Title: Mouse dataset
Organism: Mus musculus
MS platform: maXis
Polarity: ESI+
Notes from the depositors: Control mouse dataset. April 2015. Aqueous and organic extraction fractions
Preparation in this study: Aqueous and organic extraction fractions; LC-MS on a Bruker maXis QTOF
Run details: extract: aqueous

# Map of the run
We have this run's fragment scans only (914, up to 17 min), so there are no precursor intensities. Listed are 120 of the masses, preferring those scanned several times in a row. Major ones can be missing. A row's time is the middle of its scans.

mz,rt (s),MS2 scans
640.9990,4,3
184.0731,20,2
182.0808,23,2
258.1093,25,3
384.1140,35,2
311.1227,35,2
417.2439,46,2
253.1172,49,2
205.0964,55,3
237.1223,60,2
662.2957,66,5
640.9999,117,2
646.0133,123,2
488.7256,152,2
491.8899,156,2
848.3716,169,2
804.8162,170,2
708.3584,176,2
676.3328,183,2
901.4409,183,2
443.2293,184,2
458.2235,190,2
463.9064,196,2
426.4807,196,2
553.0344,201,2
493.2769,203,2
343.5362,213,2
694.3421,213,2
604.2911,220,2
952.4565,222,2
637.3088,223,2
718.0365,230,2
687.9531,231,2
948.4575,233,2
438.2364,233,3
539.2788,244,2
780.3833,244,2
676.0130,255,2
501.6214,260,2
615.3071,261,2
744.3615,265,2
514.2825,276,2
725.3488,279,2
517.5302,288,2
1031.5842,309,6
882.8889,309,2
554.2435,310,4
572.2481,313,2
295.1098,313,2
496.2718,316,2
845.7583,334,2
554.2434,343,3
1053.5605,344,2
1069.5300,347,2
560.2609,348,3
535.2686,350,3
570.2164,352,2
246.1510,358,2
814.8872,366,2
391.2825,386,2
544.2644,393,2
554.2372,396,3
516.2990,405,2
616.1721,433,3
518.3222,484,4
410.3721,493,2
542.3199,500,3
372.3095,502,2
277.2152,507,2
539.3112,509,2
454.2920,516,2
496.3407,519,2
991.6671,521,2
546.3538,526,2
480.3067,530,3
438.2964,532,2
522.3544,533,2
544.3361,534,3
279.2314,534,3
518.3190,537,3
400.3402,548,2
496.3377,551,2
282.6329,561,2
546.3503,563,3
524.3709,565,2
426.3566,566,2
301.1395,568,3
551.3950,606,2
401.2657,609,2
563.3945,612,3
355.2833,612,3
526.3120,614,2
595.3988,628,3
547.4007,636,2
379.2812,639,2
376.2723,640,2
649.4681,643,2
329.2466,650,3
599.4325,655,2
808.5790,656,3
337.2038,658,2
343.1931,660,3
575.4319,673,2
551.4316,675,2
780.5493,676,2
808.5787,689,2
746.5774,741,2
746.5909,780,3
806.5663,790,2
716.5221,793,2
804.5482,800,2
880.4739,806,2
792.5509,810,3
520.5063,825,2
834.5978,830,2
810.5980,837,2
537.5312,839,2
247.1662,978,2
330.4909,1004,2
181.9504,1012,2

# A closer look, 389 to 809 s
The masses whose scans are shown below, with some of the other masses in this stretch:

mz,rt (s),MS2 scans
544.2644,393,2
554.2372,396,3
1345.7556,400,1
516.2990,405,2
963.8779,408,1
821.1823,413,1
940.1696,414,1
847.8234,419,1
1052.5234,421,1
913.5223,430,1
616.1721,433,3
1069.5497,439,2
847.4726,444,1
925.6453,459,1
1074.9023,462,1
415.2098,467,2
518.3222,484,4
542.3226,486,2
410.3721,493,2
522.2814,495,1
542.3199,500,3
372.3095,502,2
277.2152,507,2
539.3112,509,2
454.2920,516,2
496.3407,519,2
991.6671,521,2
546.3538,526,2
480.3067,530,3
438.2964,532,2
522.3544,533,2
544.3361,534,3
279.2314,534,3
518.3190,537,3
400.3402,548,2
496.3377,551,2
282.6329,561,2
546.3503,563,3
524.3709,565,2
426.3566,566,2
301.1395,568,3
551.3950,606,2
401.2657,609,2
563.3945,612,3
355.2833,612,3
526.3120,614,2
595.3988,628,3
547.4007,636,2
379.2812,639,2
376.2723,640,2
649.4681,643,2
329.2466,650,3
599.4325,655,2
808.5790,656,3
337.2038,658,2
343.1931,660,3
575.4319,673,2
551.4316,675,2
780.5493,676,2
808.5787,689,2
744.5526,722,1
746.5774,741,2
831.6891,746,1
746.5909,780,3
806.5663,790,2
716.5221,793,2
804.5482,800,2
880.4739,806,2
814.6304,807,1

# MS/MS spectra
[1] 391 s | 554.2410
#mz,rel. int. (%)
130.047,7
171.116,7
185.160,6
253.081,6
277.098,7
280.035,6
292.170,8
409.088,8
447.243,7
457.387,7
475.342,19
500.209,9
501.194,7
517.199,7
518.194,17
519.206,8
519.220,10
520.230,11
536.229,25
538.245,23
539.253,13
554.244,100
Precursor loses H2O to 536.229, H2O + NH3 to 519.206, 3 H2O to 500.209. Small ions: 171.116 C13H15+.

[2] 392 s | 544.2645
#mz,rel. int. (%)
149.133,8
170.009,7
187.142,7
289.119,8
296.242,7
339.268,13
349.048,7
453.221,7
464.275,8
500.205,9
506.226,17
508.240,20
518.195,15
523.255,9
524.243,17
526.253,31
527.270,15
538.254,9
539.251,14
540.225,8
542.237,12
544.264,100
Precursor loses H2O to 526.253.

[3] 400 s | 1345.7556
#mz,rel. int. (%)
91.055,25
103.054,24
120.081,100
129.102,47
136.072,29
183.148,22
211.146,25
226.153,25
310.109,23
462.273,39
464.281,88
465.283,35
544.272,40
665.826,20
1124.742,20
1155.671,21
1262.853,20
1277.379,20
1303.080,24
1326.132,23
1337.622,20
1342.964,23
Small ions: 120.081 C8H10N+, 103.054 C8H7+, 91.055 C7H7+. Often a marker: 120.081 (phenylalanine immonium), 91.055 (benzyl or tropylium); isomers are possible.

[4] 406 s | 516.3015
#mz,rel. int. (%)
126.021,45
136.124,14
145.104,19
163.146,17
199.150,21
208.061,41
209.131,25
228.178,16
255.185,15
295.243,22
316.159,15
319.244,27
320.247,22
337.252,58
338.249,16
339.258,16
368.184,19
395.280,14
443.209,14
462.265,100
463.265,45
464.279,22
Tentatively Taurocholic acid, CC(CCC(=O)NCCS(=O)(=O)O)C1CCC2C3C(O)CC4CC(O)CCC4(C)C3CC(O)C12C or a related isomer (C26H45NO7S, [M+H]+). Class: Steroids and steroid derivatives.
Peaks:
- 462.265 C26H40NO4S+ loss of 3 H2O
- 443.209 C22H35O7S+ loss of C4H11N
- 316.159 C15H26NO4S+
- 295.243 C19H35S+
- 228.178 C13H26NS+
- 209.131 C16H17+
- 208.061 C10H10NO4+
- 199.150 C12H23S+
- 145.104 C8H17S+
- 126.021 C2H8NO3S+

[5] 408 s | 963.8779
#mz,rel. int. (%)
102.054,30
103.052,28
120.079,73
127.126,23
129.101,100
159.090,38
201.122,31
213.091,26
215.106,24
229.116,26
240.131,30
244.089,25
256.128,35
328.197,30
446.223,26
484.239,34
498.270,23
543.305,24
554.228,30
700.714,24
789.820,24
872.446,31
Small ions: 102.054 C4H8NO2+.

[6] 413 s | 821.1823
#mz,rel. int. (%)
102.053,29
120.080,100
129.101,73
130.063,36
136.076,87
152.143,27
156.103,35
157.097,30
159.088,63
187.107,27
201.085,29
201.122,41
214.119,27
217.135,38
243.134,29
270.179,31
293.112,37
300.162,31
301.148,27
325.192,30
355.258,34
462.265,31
Small ions: 152.143 C10H18N+, 136.076 C8H10NO+, 102.053 C4H8NO2+. Often a marker: 136.076 (tyrosine immonium); isomers are possible.

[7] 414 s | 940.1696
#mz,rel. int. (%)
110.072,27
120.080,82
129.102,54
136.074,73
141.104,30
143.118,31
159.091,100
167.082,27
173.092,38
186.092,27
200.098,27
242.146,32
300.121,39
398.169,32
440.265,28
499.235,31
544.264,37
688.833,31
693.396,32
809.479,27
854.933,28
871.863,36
Small ions: 143.118 C7H15N2O+.

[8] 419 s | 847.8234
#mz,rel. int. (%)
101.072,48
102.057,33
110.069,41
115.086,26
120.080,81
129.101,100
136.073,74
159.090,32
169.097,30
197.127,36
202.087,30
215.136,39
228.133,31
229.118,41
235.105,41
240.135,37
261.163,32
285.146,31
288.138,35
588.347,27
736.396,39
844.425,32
Small ions: 115.086 C5H11N2O+, 101.072 C4H9N2O+.

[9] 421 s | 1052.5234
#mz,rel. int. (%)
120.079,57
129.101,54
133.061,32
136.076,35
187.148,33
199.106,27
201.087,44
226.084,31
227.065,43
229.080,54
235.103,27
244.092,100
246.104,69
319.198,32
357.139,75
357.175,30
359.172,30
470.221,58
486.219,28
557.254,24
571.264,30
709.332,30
Small ions: 136.076 C8H10NO+. Often a marker: 136.076 (tyrosine immonium); isomers are possible.

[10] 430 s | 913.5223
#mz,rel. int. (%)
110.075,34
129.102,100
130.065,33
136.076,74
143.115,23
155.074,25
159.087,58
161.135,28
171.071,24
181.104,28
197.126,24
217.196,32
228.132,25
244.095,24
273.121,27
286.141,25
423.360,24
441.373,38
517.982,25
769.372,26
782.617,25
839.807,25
Small ions: 130.065 C9H8N+. Often a marker: 130.065 (indole methylene); isomers are possible.

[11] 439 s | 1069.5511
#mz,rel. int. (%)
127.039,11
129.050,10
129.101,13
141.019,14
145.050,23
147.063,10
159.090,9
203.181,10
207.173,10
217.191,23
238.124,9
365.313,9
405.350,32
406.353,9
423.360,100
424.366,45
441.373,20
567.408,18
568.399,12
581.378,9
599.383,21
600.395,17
Unknown.

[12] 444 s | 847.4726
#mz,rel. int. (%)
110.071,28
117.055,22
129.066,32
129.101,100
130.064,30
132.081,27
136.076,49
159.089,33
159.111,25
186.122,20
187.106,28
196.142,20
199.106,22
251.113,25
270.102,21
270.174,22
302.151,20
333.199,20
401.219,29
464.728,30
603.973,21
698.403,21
Small ions: 136.076 C8H10NO+, 132.081 C9H10N+, 117.055 C5H9O3+. Often a marker: 136.076 (tyrosine immonium); isomers are possible.

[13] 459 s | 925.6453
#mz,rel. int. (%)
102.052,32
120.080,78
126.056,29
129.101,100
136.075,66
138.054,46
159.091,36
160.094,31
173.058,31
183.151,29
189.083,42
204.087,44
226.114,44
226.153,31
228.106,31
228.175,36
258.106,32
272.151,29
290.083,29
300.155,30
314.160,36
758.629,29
Small ions: 126.056 C6H8NO2+, 120.080 C8H10N+. Often a marker: 120.080 (phenylalanine immonium); isomers are possible.

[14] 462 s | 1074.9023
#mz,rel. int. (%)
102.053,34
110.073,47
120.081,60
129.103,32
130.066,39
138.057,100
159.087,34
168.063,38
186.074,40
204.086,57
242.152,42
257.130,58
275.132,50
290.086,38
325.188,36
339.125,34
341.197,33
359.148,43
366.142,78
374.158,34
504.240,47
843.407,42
Small ions: 130.066 C9H8N+, 120.081 C8H10N+. Often a marker: 130.066 (indole methylene), 120.081 (phenylalanine immonium); isomers are possible.

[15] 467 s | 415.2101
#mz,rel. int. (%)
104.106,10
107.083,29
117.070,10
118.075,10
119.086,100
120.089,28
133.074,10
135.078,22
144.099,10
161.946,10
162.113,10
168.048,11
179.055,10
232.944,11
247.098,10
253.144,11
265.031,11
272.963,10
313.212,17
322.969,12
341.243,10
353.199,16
The ion is C24H31O6+. Some main peaks are unassigned, so the spectrum may be mixed.

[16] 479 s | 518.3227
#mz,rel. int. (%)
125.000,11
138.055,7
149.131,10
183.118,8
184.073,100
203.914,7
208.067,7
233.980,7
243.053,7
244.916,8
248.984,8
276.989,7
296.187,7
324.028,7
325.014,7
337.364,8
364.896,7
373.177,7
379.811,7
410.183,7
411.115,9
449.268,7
C26H49NO7P+; most likely C26H48NO7P as [M+H]+. No structure assigned.
Peaks:
- 373.177 C18H30O6P+
- 296.187 C16H26NO4+
- 184.073 C5H15NO4P+
- 149.131 C11H17+
- 138.055 C7H8NO2+
- 125.000 C2H6O4P+

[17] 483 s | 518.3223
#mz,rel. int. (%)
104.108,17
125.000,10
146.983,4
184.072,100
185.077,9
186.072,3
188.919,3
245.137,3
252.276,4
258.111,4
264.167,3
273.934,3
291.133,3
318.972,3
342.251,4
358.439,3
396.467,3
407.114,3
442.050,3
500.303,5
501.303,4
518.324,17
Tentatively the lipid LPC 18:3 (C26H48NO7P, [M+H]+).
Peaks:
- 518.324 C26H49NO7P+ precursor
- 184.072 C5H15NO4P+
- 146.983 C4H4O4P+
- 125.000 C2H6O4P+

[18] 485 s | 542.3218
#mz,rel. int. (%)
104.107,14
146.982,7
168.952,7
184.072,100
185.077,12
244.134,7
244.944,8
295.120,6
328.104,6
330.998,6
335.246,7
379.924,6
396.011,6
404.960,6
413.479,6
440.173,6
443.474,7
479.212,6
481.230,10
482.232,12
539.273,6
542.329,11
Likely the lipid LPC 20:5 (C28H48NO7P, [M+H]+).
Peaks:
- 542.329 C28H49NO7P+ precursor
- 244.134 C15H18NO2+
- 184.072 C5H15NO4P+
- 168.952 C2H2O7P+
- 104.107 C5H14NO+

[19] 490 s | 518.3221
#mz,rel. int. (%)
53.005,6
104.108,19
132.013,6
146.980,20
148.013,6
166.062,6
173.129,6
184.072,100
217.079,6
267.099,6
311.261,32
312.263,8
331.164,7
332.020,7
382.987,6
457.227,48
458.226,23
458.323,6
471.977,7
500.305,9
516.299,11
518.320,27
Tentatively the lipid LPC 18:3 (C26H48NO7P, [M+H]+).

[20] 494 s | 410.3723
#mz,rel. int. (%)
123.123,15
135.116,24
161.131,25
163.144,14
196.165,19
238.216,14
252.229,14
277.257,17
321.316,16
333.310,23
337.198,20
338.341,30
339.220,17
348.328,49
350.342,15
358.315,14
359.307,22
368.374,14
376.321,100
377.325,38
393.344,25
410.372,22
Precursor loses NH3 to 393.344. Formula candidates: C24H48N3O2+ 0.77. Top candidate: [M+H]+ of C24H47N3O2. Under C24H48N3O2+: assigned ions: 393.344 C24H45N2O2+, 350.342 C23H44NO+, 348.328 C23H42NO+, 338.341 C22H44NO+, 321.316 C22H41O+, 238.216 C15H28NO+, 163.144 C7H19N2O2+, 161.131 C12H17+, 135.116 C10H15+.

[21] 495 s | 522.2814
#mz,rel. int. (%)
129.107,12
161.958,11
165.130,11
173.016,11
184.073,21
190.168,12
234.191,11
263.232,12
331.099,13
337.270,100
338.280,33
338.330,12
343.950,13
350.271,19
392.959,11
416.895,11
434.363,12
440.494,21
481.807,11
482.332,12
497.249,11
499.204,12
Ion formula probably C24H45NO9P+. Some main peaks are unassigned, so the spectrum may be mixed.

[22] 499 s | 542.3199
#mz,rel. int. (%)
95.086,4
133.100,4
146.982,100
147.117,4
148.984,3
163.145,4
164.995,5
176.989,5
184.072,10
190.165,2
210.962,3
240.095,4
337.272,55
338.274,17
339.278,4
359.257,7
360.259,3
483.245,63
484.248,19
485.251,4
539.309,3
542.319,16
C26H50NNaO7P+; most likely C26H50NO7P as [M+Na]+. No structure assigned. Class: Glycerophospholipids.
Peaks:
- 542.319 C26H50NNaO7P+ precursor
- 483.245 C23H41NaO7P+ loss of C3H9N
- 147.117 C11H15+
- 146.982 C2H5NaO4P+
- 95.086 C7H11+

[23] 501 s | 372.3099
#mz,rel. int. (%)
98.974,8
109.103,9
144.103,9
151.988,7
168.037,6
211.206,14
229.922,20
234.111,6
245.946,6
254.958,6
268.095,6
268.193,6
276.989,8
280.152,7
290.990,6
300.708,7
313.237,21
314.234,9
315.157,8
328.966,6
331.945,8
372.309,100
Ion formula probably C21H42NO4+.

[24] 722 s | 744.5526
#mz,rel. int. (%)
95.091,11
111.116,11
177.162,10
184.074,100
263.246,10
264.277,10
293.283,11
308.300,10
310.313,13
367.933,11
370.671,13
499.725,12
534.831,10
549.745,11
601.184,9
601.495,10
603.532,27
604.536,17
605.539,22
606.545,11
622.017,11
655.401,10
Ion formula probably C41H79NO8P+.
Peaks:
- 606.545 C38H72NO4+
- 603.532 C39H71O4+
- 601.495 C35H70O5P+
- 293.283 C20H37O+
- 111.116 C8H15+

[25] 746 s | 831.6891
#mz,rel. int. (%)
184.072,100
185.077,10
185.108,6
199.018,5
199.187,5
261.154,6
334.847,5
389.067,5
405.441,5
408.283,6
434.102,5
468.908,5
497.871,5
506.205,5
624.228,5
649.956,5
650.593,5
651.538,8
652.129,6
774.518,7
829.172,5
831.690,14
Tentatively the lipid SM 42:1;O3 (C47H95N2O7P, [M+H]+).
Peaks:
- 831.690 C47H96N2O7P+ precursor
- 651.538 C35H76N2O6P+
- 405.441 C29H57+
- 184.072 C5H15NO4P+

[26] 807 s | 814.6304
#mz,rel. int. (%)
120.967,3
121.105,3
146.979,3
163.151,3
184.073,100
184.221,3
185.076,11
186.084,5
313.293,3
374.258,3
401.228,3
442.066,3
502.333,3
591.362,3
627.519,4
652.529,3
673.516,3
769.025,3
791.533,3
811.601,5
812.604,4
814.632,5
C46H89NO8P+; most likely C46H88NO8P as [M+H]+. No structure assigned.
Peaks:
- 814.632 C46H89NO8P+ precursor
- 184.073 C5H15NO4P+

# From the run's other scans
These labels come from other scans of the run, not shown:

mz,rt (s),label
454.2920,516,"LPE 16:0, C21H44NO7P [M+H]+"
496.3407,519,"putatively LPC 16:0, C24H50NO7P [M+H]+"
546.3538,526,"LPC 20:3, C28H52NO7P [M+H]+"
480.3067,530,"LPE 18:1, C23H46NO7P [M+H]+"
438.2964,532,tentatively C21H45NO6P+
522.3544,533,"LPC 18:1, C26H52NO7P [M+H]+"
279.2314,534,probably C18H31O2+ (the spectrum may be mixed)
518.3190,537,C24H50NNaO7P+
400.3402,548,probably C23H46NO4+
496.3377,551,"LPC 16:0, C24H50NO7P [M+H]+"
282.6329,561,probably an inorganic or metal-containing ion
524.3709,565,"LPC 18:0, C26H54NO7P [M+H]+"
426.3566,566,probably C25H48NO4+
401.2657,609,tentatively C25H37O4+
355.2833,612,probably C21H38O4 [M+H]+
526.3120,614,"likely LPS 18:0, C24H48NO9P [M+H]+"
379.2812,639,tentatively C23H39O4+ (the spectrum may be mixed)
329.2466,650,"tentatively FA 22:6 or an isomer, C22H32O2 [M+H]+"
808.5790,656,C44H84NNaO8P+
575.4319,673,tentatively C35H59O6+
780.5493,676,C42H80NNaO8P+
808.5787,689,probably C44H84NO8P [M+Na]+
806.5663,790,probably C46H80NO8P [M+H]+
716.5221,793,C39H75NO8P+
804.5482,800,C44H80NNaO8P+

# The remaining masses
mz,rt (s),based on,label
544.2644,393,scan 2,no label
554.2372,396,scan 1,no label
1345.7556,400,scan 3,no label
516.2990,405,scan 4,"tentatively Taurocholic acid or an isomer, C26H45NO7S [M+H]+"
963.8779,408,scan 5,no label
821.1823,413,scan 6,no label
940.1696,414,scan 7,no label
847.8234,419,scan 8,no label
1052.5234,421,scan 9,no label
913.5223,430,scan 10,no label
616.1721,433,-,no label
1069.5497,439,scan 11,no label
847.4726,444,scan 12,no label
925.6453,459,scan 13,no label
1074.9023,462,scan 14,no label
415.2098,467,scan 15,probably C24H31O6+ (the spectrum may be mixed)
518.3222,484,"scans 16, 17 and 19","tentatively LPC 18:3, C26H48NO7P [M+H]+"
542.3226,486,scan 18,"likely LPC 20:5, C28H48NO7P [M+H]+"
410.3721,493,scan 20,no label
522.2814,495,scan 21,tentatively C24H45NO9P+ (the spectrum may be mixed)
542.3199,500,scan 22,probably C26H50NO7P [M+Na]+
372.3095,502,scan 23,tentatively C21H42NO4+
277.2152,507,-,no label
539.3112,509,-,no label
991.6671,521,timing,probably [2M+H]+ of the molecule that gives 496.3407 (putatively LPC 16:0)
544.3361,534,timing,probably [M+Na]+ of the molecule that gives 522.3544 (LPC 18:1)
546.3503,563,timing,probably [M+Na]+ of the molecule that gives 524.3709 (LPC 18:0)
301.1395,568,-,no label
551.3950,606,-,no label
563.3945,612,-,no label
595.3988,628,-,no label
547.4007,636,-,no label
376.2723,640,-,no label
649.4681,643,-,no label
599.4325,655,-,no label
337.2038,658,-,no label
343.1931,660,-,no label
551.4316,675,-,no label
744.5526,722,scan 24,tentatively C41H79NO8P+
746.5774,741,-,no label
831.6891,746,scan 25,"tentatively SM 42:1;O3, C47H95N2O7P [M+H]+"
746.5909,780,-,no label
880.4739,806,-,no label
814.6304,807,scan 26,probably C46H88NO8P [M+H]+

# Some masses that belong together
- At 519 s, 2 masses probably come from one molecule, putatively LPC 16:0 (C24H50NO7P): 496.3407 [M+H]+ and 991.6671 [2M+H]+.
- At 533 s, 2 masses probably come from one molecule, LPC 18:1 (C26H52NO7P): 522.3544 [M+H]+ and 544.3361 [M+Na]+.
- At 565 s, 2 masses probably come from one molecule, LPC 18:0 (C26H54NO7P): 524.3709 [M+H]+ and 546.3503 [M+Na]+.